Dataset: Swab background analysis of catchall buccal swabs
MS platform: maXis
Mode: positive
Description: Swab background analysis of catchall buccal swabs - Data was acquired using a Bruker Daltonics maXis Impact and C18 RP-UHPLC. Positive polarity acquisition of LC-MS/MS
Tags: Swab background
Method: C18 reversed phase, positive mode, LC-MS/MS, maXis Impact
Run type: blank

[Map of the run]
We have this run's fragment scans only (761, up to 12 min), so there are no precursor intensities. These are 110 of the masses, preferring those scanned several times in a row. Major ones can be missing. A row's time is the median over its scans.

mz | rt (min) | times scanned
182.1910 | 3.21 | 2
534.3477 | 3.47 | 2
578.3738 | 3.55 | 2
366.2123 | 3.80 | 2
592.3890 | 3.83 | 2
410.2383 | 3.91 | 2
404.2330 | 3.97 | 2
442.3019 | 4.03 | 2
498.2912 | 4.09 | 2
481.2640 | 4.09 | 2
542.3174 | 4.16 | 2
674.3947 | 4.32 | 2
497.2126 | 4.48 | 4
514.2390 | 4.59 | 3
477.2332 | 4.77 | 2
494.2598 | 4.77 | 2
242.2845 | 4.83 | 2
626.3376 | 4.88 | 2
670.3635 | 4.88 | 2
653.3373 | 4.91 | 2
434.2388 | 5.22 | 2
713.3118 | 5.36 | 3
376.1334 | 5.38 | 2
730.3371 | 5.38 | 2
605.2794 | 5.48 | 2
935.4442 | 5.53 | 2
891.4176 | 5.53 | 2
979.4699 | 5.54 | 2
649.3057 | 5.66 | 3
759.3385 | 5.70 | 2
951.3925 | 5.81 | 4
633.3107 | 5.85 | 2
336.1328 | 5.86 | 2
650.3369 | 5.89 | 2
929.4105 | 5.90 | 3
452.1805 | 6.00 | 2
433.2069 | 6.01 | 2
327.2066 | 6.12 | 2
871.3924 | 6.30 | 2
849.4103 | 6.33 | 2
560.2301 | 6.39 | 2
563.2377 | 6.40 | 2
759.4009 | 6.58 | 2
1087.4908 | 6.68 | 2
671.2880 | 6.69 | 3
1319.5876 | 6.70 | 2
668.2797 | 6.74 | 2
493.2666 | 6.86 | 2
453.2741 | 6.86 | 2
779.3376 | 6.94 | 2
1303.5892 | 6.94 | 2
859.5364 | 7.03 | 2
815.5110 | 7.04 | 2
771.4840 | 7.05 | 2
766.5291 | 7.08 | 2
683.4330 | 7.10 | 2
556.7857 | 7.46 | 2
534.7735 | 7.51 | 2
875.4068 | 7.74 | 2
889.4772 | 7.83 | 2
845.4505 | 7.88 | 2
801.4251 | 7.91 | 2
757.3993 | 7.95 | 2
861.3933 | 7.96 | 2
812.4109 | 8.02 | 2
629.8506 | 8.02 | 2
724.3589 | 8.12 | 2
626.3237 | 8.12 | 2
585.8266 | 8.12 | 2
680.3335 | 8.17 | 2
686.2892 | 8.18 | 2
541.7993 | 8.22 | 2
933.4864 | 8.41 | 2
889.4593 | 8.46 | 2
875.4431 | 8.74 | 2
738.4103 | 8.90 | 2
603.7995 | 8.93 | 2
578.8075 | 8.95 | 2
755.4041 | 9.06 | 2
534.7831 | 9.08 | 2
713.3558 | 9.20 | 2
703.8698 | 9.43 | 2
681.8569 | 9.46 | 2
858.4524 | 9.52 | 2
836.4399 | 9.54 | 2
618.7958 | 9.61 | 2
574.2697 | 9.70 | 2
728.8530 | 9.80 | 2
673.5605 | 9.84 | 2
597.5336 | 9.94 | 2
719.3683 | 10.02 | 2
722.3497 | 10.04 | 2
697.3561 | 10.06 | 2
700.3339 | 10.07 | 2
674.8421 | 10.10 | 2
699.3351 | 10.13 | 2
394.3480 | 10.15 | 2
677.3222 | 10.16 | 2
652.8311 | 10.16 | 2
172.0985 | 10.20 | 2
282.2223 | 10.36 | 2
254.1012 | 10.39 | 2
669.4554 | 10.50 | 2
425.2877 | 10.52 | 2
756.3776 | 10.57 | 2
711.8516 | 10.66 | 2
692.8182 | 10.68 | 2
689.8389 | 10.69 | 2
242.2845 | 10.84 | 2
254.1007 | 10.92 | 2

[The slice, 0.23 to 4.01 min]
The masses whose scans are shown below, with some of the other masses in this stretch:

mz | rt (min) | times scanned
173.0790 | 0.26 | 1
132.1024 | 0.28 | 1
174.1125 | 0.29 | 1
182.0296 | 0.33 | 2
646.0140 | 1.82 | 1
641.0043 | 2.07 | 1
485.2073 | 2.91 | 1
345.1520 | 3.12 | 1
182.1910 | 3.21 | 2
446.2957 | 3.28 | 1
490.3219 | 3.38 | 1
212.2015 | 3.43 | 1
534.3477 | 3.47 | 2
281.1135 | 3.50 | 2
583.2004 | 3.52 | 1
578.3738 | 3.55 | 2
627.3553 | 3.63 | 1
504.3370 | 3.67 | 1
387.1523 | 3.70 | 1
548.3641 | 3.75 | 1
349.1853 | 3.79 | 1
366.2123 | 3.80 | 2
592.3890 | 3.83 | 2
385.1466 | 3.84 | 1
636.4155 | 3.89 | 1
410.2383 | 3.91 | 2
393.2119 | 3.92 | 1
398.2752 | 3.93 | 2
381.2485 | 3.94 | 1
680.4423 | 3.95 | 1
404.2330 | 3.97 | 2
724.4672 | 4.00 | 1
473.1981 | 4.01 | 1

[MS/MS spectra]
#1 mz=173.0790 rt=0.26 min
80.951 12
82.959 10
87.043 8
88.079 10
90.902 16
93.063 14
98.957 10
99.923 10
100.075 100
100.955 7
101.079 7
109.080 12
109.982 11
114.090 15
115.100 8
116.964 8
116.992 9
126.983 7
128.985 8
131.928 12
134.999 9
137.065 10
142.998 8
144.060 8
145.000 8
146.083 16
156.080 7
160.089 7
By mass alone: 87.043 C4H7O2+.

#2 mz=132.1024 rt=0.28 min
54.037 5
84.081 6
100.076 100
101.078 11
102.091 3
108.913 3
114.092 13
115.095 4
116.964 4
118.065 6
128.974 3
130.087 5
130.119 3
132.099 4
C6H14NO2+; most likely C6H13NO2 as [M+H]+. No structure assigned.
Peak formulas, by exact mass:
114.092 = C6H12NO+ (loss of H2O)
100.076 = C5H10NO+ (loss of CH4O)
84.081 = C5H10N+ (loss of CH4O2)

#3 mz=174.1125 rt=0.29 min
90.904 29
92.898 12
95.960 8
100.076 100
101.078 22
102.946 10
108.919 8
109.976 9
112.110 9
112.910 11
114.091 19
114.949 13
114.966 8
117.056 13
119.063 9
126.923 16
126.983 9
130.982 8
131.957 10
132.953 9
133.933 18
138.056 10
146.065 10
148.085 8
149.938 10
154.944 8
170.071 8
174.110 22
C8H16NO3+; most likely C8H15NO3 as [M+H]+. No structure assigned.

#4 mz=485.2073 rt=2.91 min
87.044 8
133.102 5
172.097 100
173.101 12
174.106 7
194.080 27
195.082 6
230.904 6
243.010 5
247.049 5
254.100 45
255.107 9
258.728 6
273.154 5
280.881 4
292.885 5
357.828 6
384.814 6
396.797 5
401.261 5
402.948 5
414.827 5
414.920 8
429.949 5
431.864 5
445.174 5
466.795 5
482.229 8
Ion formula probably C20H34N2NaO10+.
Peak formulas, by exact mass:
255.107 = C9H19O8+
172.097 = C8H14NO3+
133.102 = C10H13+
87.044 = C4H7O2+

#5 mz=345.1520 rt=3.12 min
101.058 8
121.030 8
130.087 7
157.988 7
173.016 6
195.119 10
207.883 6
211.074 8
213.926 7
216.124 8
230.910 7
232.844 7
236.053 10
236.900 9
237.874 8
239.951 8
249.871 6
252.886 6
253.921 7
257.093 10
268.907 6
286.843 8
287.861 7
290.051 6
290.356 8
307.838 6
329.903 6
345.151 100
The ion is C14H26NaO8+. Another ion of the same compound would help confirm this.

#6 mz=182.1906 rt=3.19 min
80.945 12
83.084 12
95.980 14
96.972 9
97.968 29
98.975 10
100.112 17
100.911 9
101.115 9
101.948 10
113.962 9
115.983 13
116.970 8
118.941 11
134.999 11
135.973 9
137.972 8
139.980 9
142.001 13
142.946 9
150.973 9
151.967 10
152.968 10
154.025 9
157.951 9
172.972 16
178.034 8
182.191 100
Ion formula probably C12H24N+. Some main peaks are unassigned, so the spectrum may be mixed.

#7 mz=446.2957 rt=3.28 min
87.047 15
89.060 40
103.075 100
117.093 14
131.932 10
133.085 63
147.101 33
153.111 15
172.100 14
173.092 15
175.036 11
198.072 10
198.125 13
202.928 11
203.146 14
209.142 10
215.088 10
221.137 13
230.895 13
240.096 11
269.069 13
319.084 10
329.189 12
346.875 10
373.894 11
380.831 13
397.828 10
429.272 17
Ion formula probably C19H44NO10+.
Peak formulas, by exact mass:
429.272 = C19H41O10+ (loss of NH3)
221.137 = C10H21O5+
147.101 = C7H15O3+
133.085 = C6H13O3+
117.093 = C6H13O2+
103.075 = C5H11O2+
89.060 = C4H9O2+
Chance of each structure for C19H40O10 [M+NH4]+:
nonaethylene glycol monomethyl ether, COCCOCCOCCOCCOCCOCCOCCOCCOCCO (0.38)
none of these (0.62)

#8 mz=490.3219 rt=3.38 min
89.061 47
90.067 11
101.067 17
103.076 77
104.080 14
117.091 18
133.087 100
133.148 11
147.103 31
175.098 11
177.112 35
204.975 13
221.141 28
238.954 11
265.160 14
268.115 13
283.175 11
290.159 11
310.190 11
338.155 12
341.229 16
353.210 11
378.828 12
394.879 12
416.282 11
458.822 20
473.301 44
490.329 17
Ion formula probably C21H48NO11+.
Peak formulas, by exact mass:
490.329 = C21H48NO11+ precursor
473.301 = C21H45O11+ (loss of NH3)
341.229 = C19H33O5+
283.175 = C12H27O7+
265.160 = C19H21O+
177.112 = C8H17O4+
175.098 = C8H15O4+
147.103 = C7H15O3+
133.087 = C6H13O3+
117.091 = C6H13O2+
103.076 = C5H11O2+
89.061 = C4H9O2+

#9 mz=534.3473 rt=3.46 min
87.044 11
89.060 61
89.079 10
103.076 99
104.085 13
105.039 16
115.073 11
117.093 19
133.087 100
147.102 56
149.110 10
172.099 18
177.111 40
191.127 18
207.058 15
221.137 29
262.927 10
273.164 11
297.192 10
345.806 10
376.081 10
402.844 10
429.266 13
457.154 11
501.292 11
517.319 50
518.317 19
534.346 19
C23H52NO12+; most likely C23H48O12 as [M+NH4]+. No structure assigned.
Peak formulas, by exact mass:
534.346 = C23H52NO12+ precursor
518.317 = C22H48NO12+ (loss of CH4)
517.319 = C23H49O12+ (loss of NH3)
429.266 = C19H41O10+ (loss of C4H11NO2)
297.192 = C13H29O7+
273.164 = C21H21+
221.137 = C10H21O5+
191.127 = C9H19O4+
177.111 = C8H17O4+
172.099 = C8H14NO3+
147.102 = C7H15O3+
133.087 = C6H13O3+
117.093 = C6H13O2+
103.076 = C5H11O2+
89.060 = C4H9O2+
87.044 = C4H7O2+
Chance of each structure for C23H48O12 [M+NH4]+:
COCCOCCOCCOCCOCCOCCOCCOCCOCCOCCOCCO (0.29)
OCCCOCCOCCOCCOCCOCCOCCOCCOCCOCCOCCO (0.05)
OCCOCCCOCCOCCOCCOCCOCCOCCOCCOCCOCCO (in silico) (0.05)
none of these (0.61)

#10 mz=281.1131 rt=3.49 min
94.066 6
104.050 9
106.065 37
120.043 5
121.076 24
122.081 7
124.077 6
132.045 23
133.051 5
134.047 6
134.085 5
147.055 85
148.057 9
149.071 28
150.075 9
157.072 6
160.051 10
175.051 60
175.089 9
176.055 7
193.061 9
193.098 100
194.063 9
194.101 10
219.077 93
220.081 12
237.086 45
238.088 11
C13H17N2O5+; most likely C13H16N2O5 as [M+H]+. No structure assigned.
Peak formulas, by exact mass:
237.086 = C11H13N2O4+ (loss of C2H4O)
219.077 = C11H11N2O3+ (loss of C2H6O2)
193.098 = C10H13N2O2+ (loss of C3H4O3)
193.061 = C9H9N2O3+ (loss of C4H8O2)
175.089 = C10H11N2O+ (loss of C3H6O4)
175.051 = C9H7N2O2+ (loss of C4H10O3)
149.071 = C8H9N2O+ (loss of C5H8O4)
147.055 = C8H7N2O+ (loss of C5H10O4)
132.045 = C8H6NO+ (loss of C5H11NO4)
124.077 = C7H10NO+ (loss of C6H7NO4)
121.076 = C7H9N2+ (loss of C6H8O5)
120.043 = C7H6NO+ (loss of C6H11NO4)
106.065 = C7H8N+ (loss of C6H9NO5)
104.050 = C7H6N+ (loss of C6H11NO5)
94.066 = C6H8N+ (loss of C7H9NO5)
Chance of each structure:
Cc1ccc(NC(=O)OCCO)cc1NC(=O)OCCO as [M+H-H2O]+ (0.11)
C=COC(=O)Nc1cc(NC(=O)OCCO)ccc1C as [M+H]+ (in silico) (0.03)
none of these (0.86)

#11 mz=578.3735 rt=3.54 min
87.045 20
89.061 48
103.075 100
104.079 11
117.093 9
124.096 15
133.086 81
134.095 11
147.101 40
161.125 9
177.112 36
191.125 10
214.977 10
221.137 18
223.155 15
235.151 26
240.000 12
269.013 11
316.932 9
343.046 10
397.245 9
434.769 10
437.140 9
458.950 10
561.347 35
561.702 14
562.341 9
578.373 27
C25H56NO13+; most likely C25H52O13 as [M+NH4]+. No structure assigned. Likely class: Organooxygen compounds.
Peak formulas, by exact mass:
578.373 = C25H56NO13+ precursor
562.341 = C24H52NO13+ (loss of CH4)
561.347 = C25H53O13+ (loss of NH3)
223.155 = C10H23O5+
221.137 = C10H21O5+
177.112 = C8H17O4+
147.101 = C7H15O3+
133.086 = C6H13O3+
103.075 = C5H11O2+
89.061 = C4H9O2+
87.045 = C4H7O2+

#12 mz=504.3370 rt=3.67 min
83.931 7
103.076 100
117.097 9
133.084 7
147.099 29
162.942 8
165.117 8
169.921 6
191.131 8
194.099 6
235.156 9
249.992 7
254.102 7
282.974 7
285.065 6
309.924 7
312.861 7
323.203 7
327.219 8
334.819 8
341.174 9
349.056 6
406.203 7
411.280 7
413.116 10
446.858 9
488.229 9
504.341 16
[M+NH4]+ of C22H46O11, probably COCCOCCOCCOCCOCCOCCOCCOCCOCCOCCOC.
Peak formulas, by exact mass:
504.341 = C22H50NO11+ precursor
254.102 = C12H16NO5+
235.156 = C11H23O5+ (piece *CCOCCOCCOCCOCCOC)
194.099 = C14H12N+
103.076 = C5H11O2+ (piece *CCOCCOC)
Chance of each structure for C22H46O11 [M+NH4]+:
COCCOCCOCCOCCOCCOCCOCCOCCOCCOCCOC (0.71)
none of these (0.29)

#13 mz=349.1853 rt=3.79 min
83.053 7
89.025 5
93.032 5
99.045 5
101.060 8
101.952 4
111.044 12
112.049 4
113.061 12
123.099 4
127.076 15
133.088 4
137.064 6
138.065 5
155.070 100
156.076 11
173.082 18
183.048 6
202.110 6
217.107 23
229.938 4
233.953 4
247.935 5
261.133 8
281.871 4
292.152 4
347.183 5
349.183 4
C16H29O8+; most likely C16H28O8 as [M+H]+. No structure assigned.
Peak formulas, by exact mass:
349.183 = C16H29O8+ precursor
261.133 = C12H21O6+ (loss of C4H8O2)
217.107 = C10H17O5+ (loss of C6H12O3)
183.048 = C5H11O7+ (loss of C11H18O)
173.082 = C8H13O4+ (loss of C8H16O4)
155.070 = C8H11O3+ (loss of C8H18O5)
127.076 = C7H11O2+
113.061 = C6H9O2+
111.044 = C6H7O2+
101.060 = C5H9O2+
99.045 = C5H7O2+
93.032 = C6H5O+
89.025 = C3H5O3+

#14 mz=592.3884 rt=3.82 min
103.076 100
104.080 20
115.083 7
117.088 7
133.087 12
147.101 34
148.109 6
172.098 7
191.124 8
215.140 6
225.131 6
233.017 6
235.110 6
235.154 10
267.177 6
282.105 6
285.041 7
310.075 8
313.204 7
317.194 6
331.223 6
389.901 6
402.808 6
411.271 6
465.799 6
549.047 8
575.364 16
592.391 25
Formula candidates: C32H54N3O7+ 0.10. Precursor loses NH3 to 575.364.

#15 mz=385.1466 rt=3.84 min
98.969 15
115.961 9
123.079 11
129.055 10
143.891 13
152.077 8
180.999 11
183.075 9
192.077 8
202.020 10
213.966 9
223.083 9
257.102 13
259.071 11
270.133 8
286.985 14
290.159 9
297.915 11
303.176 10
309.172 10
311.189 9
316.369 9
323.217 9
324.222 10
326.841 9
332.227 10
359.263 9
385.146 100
Ion formula probably C16H26NaO9+. Another ion of the same compound would help confirm this.

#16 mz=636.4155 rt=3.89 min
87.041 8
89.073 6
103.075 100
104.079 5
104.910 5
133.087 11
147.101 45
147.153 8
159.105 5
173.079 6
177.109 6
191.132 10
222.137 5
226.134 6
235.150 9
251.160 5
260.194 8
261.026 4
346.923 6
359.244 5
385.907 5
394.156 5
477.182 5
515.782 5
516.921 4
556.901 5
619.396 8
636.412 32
C28H62NO14+; most likely C28H58O14 as [M+NH4]+. No structure assigned. Likely class: Organooxygen compounds. A better scan would help confirm this.
Peak formulas, by exact mass:
636.412 = C28H62NO14+ precursor
619.396 = C28H59O14+ (loss of NH3)
394.156 = C12H28NO13+
261.026 = C9H9O9+
235.150 = C18H19+
222.137 = C9H20NO5+
173.079 = C8H13O4+
147.101 = C7H15O3+
133.087 = C6H13O3+
103.075 = C5H11O2+
Chance of each structure for C28H58O14 [M+NH4]+:
COCCOCCOCCOCCOCCOCCOCCOCCOCCOCCOCCOCCOCCOC (0.39)
none of these (0.61)

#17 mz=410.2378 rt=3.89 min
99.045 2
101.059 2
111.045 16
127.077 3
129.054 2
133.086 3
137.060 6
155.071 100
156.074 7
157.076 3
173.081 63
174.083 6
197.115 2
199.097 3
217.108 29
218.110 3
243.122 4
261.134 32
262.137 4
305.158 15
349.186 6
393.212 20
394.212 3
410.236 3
C18H36NO9+; most likely C18H32O9 as [M+NH4]+. No structure assigned.
Peak formulas, by exact mass:
410.236 = C18H36NO9+ precursor
393.212 = C18H33O9+ (loss of NH3)
349.186 = C16H29O8+ (loss of C2H7NO)
305.158 = C14H25O7+ (loss of C4H11NO2)
261.134 = C12H21O6+ (loss of C6H15NO3)
217.108 = C10H17O5+ (loss of C8H19NO4)
173.081 = C8H13O4+
155.071 = C8H11O3+
137.060 = C8H9O2+
111.045 = C6H7O2+
Chance of each structure for C18H32O9 [M+NH4]+:
O=C1CCCCC(=O)OCCOCCOCCOCCOCCOCCO1 (in silico) (0.12)
none of these (0.88)

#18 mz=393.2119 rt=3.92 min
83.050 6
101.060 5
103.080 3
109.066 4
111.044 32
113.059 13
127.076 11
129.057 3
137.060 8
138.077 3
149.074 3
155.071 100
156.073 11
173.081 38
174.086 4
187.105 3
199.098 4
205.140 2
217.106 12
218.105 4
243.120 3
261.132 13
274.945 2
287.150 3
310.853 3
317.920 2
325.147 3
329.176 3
Appears at about the same time as scan 17, and the two masses fit one molecule, C18H32O9, as [M+NH4]+ there and [M+H]+ here. The ion is then C18H33O9+.
Peak formulas, by exact mass:
261.132 = C12H21O6+ (loss of C6H12O3)
217.106 = C10H17O5+ (loss of C8H16O4)
199.098 = C10H15O4+ (loss of C8H18O5)
173.081 = C8H13O4+
155.071 = C8H11O3+
137.060 = C8H9O2+
127.076 = C7H11O2+
113.059 = C6H9O2+
111.044 = C6H7O2+
101.060 = C5H9O2+
83.050 = C5H7O+

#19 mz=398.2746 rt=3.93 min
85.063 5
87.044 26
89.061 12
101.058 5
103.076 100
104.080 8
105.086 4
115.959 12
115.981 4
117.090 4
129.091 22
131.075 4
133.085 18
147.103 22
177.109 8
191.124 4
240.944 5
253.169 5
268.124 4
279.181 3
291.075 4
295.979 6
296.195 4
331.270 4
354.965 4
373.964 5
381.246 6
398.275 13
Tentatively C=CCOCCOCCOCCOCCOCCOCCOCCOC (C18H36O8, [M+NH4]+).
Peak formulas, by exact mass:
398.275 = C18H40NO8+ precursor
381.246 = C18H37O8+ (loss of NH3)
147.103 = C7H15O3+
133.085 = C6H13O3+
129.091 = C7H13O2+
103.076 = C5H11O2+
89.061 = C4H9O2+
87.044 = C4H7O2+
Chance of each structure for C18H36O8 [M+NH4]+:
C=CCOCCOCCOCCOCCOCCOCCOCCOC (0.64)
none of these (0.36)

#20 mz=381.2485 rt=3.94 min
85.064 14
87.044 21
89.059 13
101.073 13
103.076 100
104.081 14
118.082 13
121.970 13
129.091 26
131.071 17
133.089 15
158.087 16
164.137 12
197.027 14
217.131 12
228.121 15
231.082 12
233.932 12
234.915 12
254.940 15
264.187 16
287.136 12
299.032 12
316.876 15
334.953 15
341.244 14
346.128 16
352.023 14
Comes out with scan 19, and together they fit one molecule, C18H36O8, as [M+NH4]+ there and [M+H]+ here. That would make the ion C18H37O8+.

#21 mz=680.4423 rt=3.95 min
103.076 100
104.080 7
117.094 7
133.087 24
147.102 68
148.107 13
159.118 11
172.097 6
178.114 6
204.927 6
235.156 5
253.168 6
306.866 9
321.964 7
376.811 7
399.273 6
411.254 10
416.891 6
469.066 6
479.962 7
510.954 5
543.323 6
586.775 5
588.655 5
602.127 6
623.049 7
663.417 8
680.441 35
Formula candidates: C43H58N3O4+ 0.18.

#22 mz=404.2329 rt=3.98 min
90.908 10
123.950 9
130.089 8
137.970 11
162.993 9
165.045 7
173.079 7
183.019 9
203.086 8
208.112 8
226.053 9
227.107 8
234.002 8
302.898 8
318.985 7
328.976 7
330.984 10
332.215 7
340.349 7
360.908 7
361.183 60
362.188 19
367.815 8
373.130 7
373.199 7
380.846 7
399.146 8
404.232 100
The ion is C25H30N3O2+. A better scan would help confirm this.

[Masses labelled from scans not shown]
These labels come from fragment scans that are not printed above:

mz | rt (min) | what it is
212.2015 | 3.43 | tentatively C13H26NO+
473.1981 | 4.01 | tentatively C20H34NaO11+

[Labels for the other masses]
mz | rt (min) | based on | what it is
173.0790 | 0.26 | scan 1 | unknown
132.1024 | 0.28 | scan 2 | probably C6H13NO2 [M+H]+
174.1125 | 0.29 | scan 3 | probably C8H15NO3 [M+H]+
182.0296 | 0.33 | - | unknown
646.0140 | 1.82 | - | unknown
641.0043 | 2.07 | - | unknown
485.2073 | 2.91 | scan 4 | tentatively C20H34N2NaO10+
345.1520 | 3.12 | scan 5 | probably C14H26NaO8+
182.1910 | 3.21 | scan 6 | tentatively C12H24N+ (the spectrum may be mixed)
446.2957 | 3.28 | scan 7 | tentatively C19H44NO10+
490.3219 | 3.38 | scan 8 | tentatively C21H48NO11+
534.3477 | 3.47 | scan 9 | probably C23H48O12 [M+NH4]+
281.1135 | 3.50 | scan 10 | probably C13H16N2O5 [M+H]+
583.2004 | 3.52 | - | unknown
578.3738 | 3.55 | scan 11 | probably C25H52O13 [M+NH4]+
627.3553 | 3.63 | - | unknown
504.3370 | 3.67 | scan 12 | likely COCCOCCOCCOCCOCCOCCOCCOCCOCCOCCOC, C22H46O11 [M+NH4]+, usually a lab contaminant
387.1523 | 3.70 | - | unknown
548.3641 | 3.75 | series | likely a PEG-type polymer or detergent, one of a series with steps of C2H4O
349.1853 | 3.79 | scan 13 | probably C16H28O8 [M+H]+, in a PEG-type series, so probably a contaminant
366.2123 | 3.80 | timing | probably [M+NH4]+ of the molecule that gives 349.1853 (C16H28O8), in a PEG-type series, so probably a contaminant
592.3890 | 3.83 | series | likely a PEG-type polymer or detergent, one of a series with steps of C2H4O
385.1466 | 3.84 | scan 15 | tentatively C16H26NaO9+
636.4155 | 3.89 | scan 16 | probably C28H58O14 [M+NH4]+, in a PEG-type series, so probably a contaminant
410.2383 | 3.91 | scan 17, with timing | probably [M+NH4]+ of the molecule that gives 393.2119 (C18H32O9), in a PEG-type series, so probably a contaminant
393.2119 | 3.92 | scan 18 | probably C18H32O9 [M+H]+, in a PEG-type series, so probably a contaminant
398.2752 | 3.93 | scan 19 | tentatively C=CCOCCOCCOCCOCCOCCOCCOCCOC, C18H36O8 [M+NH4]+, usually a lab contaminant
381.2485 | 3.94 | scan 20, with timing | probably [M+H]+ of the molecule that gives 398.2752 (tentatively C=CCOCCOCCOCCOCCOCCOCCOCCOC), usually a lab contaminant
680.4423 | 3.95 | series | likely a PEG-type polymer or detergent, one of a series with steps of C2H4O
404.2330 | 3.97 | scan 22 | probably C25H30N3O2+
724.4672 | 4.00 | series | likely a PEG-type polymer or detergent, one of a series with steps of C2H4O

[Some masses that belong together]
- At 3.79 min, 2 masses probably come from one molecule, C16H28O8, in a PEG-type series, so probably a contaminant: 349.1853 [M+H]+ and 366.2123 [M+NH4]+.
- At 3.92 min, 2 masses probably come from one molecule, C18H32O9, in a PEG-type series, so probably a contaminant: 393.2119 [M+H]+ and 410.2383 [M+NH4]+.
- At 3.93 min, 2 masses probably come from one molecule, tentatively C=CCOCCOCCOCCOCCOCCOCCOCCOC (C18H36O8), usually a lab contaminant: 398.2752 [M+NH4]+ and 381.2485 [M+H]+.